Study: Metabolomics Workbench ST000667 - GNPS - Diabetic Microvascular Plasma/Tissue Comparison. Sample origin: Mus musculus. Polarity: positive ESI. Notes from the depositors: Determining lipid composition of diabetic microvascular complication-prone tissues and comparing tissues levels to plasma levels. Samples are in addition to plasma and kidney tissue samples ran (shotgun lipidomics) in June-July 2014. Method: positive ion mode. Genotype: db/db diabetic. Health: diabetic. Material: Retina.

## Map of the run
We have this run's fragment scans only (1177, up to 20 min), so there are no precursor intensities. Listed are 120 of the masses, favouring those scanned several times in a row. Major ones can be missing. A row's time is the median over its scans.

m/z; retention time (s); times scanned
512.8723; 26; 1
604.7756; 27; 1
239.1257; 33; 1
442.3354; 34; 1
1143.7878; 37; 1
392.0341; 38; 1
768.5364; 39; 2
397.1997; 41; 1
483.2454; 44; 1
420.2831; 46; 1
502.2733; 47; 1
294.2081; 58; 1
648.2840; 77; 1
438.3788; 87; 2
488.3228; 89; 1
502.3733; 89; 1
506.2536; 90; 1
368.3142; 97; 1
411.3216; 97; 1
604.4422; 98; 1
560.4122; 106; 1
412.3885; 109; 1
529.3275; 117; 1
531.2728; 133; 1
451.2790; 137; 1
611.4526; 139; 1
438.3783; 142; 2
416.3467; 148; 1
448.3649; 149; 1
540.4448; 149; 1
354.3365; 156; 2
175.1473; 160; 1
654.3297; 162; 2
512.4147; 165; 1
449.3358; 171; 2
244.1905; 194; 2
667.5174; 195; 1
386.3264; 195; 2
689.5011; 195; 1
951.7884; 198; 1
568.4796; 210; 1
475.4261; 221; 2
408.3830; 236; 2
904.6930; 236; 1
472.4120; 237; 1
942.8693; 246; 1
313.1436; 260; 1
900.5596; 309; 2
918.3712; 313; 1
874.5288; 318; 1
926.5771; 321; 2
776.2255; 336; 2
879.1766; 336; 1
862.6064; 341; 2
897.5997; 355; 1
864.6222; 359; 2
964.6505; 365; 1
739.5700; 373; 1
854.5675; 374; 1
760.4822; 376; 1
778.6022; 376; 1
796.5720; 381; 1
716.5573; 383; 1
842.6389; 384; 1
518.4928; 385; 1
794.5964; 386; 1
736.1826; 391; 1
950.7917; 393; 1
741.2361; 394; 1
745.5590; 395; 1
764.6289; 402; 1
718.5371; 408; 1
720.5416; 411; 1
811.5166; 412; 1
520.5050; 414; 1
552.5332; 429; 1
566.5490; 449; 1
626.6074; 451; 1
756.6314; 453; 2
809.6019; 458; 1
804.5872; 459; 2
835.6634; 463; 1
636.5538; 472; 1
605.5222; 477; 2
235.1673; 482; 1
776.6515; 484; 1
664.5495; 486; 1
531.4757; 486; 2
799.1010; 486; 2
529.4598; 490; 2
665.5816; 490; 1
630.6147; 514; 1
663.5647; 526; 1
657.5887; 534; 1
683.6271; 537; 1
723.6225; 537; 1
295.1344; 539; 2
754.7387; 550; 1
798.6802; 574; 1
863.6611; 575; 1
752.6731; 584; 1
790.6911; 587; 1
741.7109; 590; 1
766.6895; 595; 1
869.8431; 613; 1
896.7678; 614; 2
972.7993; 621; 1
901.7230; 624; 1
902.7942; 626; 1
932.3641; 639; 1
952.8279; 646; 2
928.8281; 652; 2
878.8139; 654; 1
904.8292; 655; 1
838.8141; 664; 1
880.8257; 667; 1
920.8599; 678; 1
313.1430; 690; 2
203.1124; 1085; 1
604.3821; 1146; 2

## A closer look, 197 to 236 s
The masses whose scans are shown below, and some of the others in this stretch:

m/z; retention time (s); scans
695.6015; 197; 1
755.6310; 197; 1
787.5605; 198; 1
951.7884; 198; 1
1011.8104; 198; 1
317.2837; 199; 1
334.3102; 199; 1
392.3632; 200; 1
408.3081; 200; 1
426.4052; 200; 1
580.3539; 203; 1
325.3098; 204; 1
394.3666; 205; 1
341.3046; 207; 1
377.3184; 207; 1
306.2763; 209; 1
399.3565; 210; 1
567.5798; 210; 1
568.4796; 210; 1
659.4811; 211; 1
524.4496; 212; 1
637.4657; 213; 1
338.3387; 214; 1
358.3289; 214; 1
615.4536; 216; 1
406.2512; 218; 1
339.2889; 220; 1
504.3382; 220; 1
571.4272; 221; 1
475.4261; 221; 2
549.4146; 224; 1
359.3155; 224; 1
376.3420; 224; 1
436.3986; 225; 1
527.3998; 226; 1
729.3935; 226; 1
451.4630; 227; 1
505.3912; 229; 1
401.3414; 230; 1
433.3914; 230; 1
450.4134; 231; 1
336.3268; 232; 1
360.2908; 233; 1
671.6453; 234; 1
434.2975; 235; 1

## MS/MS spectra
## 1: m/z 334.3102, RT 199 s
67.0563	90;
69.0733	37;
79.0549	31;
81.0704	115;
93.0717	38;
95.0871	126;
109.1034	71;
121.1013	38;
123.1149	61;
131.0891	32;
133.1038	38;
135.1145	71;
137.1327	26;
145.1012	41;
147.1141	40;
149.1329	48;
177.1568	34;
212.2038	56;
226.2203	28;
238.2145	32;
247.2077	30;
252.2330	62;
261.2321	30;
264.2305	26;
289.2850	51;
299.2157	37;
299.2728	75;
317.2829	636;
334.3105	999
Ion formula C22H40NO+; adduct and structure open. This scan alone may not settle the call.
Peak formulas, by exact mass:
334.3105 = C22H40NO+ precursor
317.2829 = C22H37O+ (loss of NH3)
299.2728 = C22H35+ (loss of H2O + NH3)
252.2330 = C16H30NO+ (loss of C6H10)
149.1329 = C11H17+
145.1012 = C11H13+
137.1327 = C10H17+
121.1013 = C9H13+
81.0704 = C6H9+
79.0549 = C6H7+

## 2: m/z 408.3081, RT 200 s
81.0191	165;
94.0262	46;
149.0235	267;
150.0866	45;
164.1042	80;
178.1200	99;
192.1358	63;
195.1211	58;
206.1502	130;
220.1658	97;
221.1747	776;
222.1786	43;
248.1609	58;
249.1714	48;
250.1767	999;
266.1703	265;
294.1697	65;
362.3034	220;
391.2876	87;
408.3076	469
Tentative composition C24H42NO4+. This scan alone may not settle the call.
Peak formulas, by exact mass:
408.3076 = C24H42NO4+ precursor
362.3034 = C23H40NO2+ (loss of CH2O2)
294.1697 = C16H24NO4+
221.1747 = C11H25O4+
149.0235 = C8H5O3+

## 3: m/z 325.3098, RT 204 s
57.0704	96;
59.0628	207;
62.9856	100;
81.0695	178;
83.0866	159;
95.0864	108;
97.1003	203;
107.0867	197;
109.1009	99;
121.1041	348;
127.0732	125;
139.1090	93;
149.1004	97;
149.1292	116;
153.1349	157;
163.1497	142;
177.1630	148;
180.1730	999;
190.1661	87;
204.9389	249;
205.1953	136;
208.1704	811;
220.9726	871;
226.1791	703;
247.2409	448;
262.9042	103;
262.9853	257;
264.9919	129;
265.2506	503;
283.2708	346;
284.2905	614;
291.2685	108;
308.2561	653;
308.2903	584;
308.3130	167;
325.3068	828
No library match. No formula scored well. Fragments with one fitting formula: 109.1009 C8H13+, 97.1003 C7H13+, 95.0864 C7H11+, 81.0695 C6H9+, 57.0704 C4H9+.

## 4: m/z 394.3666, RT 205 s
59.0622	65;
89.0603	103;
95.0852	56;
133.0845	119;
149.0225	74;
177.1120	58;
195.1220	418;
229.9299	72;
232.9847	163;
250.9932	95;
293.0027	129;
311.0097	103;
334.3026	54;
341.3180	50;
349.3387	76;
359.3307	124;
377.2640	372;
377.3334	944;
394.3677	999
Tentative composition C25H48NO2+. This scan alone may not settle the call. Much of the strong signal is not assigned to this ion.

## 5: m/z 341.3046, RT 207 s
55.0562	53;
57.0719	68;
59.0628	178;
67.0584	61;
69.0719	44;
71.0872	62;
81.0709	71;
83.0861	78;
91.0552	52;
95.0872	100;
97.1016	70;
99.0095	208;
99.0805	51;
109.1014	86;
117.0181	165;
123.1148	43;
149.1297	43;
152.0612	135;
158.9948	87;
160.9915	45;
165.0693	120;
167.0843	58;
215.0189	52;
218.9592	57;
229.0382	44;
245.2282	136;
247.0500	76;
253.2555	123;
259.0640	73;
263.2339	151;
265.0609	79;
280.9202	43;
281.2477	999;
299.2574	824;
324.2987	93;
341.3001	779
Ion formula C21H41O3+; adduct and structure open. This scan alone may not settle the call.
Peak formulas, by exact mass:
299.2574 = C18H35O3+ (loss of C3H6)
281.2477 = C18H33O2+ (loss of C3H8O)
109.1014 = C8H13+
99.0805 = C6H11O+
97.1016 = C7H13+
91.0552 = C7H7+
83.0861 = C6H11+

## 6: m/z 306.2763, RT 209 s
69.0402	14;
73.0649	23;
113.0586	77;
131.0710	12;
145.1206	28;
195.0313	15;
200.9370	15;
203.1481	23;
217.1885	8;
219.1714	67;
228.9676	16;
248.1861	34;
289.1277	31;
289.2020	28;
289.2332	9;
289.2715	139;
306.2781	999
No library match. No formula scored well. Fragments with one fitting formula: 73.0649 C4H9O+.

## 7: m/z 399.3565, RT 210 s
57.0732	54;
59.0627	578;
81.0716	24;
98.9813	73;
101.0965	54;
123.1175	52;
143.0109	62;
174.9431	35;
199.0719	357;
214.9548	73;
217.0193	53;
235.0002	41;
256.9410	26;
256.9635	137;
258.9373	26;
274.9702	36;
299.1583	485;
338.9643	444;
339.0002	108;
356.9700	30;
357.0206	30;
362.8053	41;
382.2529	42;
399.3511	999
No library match. No formula scored well. Fragments with one fitting formula: 123.1175 C9H15+, 101.0965 C6H13O+.

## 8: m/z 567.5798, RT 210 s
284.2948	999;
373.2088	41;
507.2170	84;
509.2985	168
Tentative composition C36H75N2O2+.
Peak formulas, by exact mass:
284.2948 = C18H38NO+

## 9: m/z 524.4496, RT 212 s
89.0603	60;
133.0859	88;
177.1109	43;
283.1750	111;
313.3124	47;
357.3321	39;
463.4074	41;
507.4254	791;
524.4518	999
Likely formula C28H58O7 ([M+NH4]+, ion C28H62NO7+). This scan alone may not settle the call.
Peak formulas, by exact mass:
524.4518 = C28H62NO7+ precursor
507.4254 = C28H59O7+ (loss of NH3)
283.1750 = C12H27O7+
Chance of each structure for C28H58O7 [M+NH4]+:
CCCCCCCCCCCCCCCCOCCOCCOCCOCCOCCOCCO 0.44
something else 0.56

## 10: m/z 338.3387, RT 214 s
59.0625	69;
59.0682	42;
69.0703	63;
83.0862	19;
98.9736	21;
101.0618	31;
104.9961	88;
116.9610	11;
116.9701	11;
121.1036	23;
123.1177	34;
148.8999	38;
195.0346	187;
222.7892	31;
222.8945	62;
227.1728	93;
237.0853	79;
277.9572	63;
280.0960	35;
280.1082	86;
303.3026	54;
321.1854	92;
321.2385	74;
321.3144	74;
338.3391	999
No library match. No formula scored well. Neutral losses: NH3 to 321.3144, H2O + NH3 to 303.3026. Fragments with one fitting formula: 123.1177 C9H15+, 83.0862 C6H11+, 69.0703 C5H9+.

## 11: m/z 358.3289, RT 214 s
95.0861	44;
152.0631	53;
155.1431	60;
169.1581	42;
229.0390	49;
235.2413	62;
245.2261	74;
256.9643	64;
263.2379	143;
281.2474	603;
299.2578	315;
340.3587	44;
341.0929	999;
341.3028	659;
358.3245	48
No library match. No formula scored well. Neutral losses: NH3 to 341.3028, C3H9N to 299.2578. Fragments with one fitting formula: 155.1431 C10H19O+.

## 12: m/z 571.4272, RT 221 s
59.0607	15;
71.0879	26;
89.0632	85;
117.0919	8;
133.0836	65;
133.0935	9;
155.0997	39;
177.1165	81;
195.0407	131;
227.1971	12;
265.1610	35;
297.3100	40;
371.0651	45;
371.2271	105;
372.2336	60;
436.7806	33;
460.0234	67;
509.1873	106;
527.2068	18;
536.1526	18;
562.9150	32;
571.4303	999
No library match. No formula scored well. Fragments with one fitting formula: 117.0919 C6H13O2+, 59.0607 C2H7N2+.

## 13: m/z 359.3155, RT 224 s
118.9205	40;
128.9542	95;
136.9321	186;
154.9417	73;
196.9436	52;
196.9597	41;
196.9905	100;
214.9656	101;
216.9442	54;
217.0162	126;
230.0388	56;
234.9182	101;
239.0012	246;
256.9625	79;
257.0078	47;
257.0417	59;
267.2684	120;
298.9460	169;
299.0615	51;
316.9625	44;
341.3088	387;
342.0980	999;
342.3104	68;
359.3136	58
Tentative composition C21H43O4+. This scan alone may not settle the call. Much of the strong signal is not assigned to this ion.

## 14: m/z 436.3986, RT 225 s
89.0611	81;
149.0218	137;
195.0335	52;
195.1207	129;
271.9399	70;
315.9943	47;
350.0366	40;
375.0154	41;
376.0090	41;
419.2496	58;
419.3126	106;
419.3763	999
Ion formula C24H54NO5+; adduct and structure open. This scan alone may not settle the call.

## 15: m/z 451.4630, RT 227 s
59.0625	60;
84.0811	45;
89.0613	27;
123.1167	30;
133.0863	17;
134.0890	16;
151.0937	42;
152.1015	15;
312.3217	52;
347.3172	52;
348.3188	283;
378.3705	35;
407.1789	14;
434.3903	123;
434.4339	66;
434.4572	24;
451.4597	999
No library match. No formula scored well. Fragments with one fitting formula: 133.0863 C6H13O3+, 123.1167 C9H15+, 84.0811 C5H10N+.

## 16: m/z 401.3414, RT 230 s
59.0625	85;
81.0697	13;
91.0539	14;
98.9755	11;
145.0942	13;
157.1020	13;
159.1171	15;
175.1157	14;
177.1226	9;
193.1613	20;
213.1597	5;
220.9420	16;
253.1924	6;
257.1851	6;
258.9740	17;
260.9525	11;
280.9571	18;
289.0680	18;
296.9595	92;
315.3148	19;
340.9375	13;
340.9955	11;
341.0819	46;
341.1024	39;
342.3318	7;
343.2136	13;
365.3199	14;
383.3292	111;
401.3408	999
Likely formula C27H44O2 ([M+H]+, ion C27H45O2+).

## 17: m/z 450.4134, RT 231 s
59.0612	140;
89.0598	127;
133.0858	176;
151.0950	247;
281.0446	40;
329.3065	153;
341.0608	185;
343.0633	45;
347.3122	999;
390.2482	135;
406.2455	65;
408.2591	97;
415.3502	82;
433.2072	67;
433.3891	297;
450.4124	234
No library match. No formula scored well. Neutral losses: NH3 to 433.3891. Fragments with one fitting formula: 89.0598 C4H9O2+, 59.0612 C2H7N2+.

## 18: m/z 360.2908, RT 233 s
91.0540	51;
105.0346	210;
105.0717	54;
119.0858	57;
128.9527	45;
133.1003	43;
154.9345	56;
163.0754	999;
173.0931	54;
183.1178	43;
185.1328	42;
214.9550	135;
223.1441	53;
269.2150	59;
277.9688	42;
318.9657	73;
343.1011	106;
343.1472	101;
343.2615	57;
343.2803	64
Tentative composition C23H38NO2+. This scan alone may not settle the call.
Peak formulas, by exact mass:
343.2615 = C23H35O2+ (loss of NH3)
185.1328 = C14H17+
183.1178 = C14H15+
163.0754 = C10H11O2+
133.1003 = C10H13+
119.0858 = C9H11+
91.0540 = C7H7+

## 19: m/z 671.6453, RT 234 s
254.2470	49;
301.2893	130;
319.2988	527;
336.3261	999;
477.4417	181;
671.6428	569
Ion formula C44H83N2O2+; adduct and structure open.
Peak formulas, by exact mass:
671.6428 = C44H83N2O2+ precursor
477.4417 = C30H57N2O2+
336.3261 = C22H42NO+
319.2988 = C22H39O+
301.2893 = C22H37+
254.2470 = C16H32NO+

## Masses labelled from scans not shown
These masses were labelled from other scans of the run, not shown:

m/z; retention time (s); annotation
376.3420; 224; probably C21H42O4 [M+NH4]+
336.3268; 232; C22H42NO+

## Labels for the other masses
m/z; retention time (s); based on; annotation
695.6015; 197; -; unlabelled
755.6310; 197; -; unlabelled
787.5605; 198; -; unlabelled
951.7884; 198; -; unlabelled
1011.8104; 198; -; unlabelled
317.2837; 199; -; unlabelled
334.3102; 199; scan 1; probably C22H40NO+
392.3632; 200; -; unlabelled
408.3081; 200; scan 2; tentatively C24H42NO4+
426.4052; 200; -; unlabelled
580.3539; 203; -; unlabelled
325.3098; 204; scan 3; unlabelled
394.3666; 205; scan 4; tentatively C25H48NO2+ (the spectrum may be mixed)
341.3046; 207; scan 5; probably C21H41O3+
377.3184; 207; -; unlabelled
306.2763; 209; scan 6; unlabelled
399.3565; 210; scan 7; unlabelled
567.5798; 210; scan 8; tentatively C36H75N2O2+
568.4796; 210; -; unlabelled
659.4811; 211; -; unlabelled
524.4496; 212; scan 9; probably C28H58O7 [M+NH4]+
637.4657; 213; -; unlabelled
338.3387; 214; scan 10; unlabelled
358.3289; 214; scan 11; unlabelled
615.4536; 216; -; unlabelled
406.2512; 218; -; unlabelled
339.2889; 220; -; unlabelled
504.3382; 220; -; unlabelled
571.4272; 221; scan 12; unlabelled
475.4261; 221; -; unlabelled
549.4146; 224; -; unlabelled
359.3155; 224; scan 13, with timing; probably [M+H]+ of the molecule that gives 376.3420 (C21H42O4)
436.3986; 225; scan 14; probably C24H54NO5+
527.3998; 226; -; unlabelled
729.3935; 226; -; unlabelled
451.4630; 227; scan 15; unlabelled
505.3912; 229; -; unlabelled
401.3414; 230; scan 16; probably C27H44O2 [M+H]+
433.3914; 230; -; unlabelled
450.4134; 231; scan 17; unlabelled
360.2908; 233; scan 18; tentatively C23H38NO2+
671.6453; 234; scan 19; C44H83N2O2+
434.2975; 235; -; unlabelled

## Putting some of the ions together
- At 224 s, 2 masses probably come from one molecule, C21H42O4: 376.3420 [M+NH4]+ and 359.3155 [M+H]+.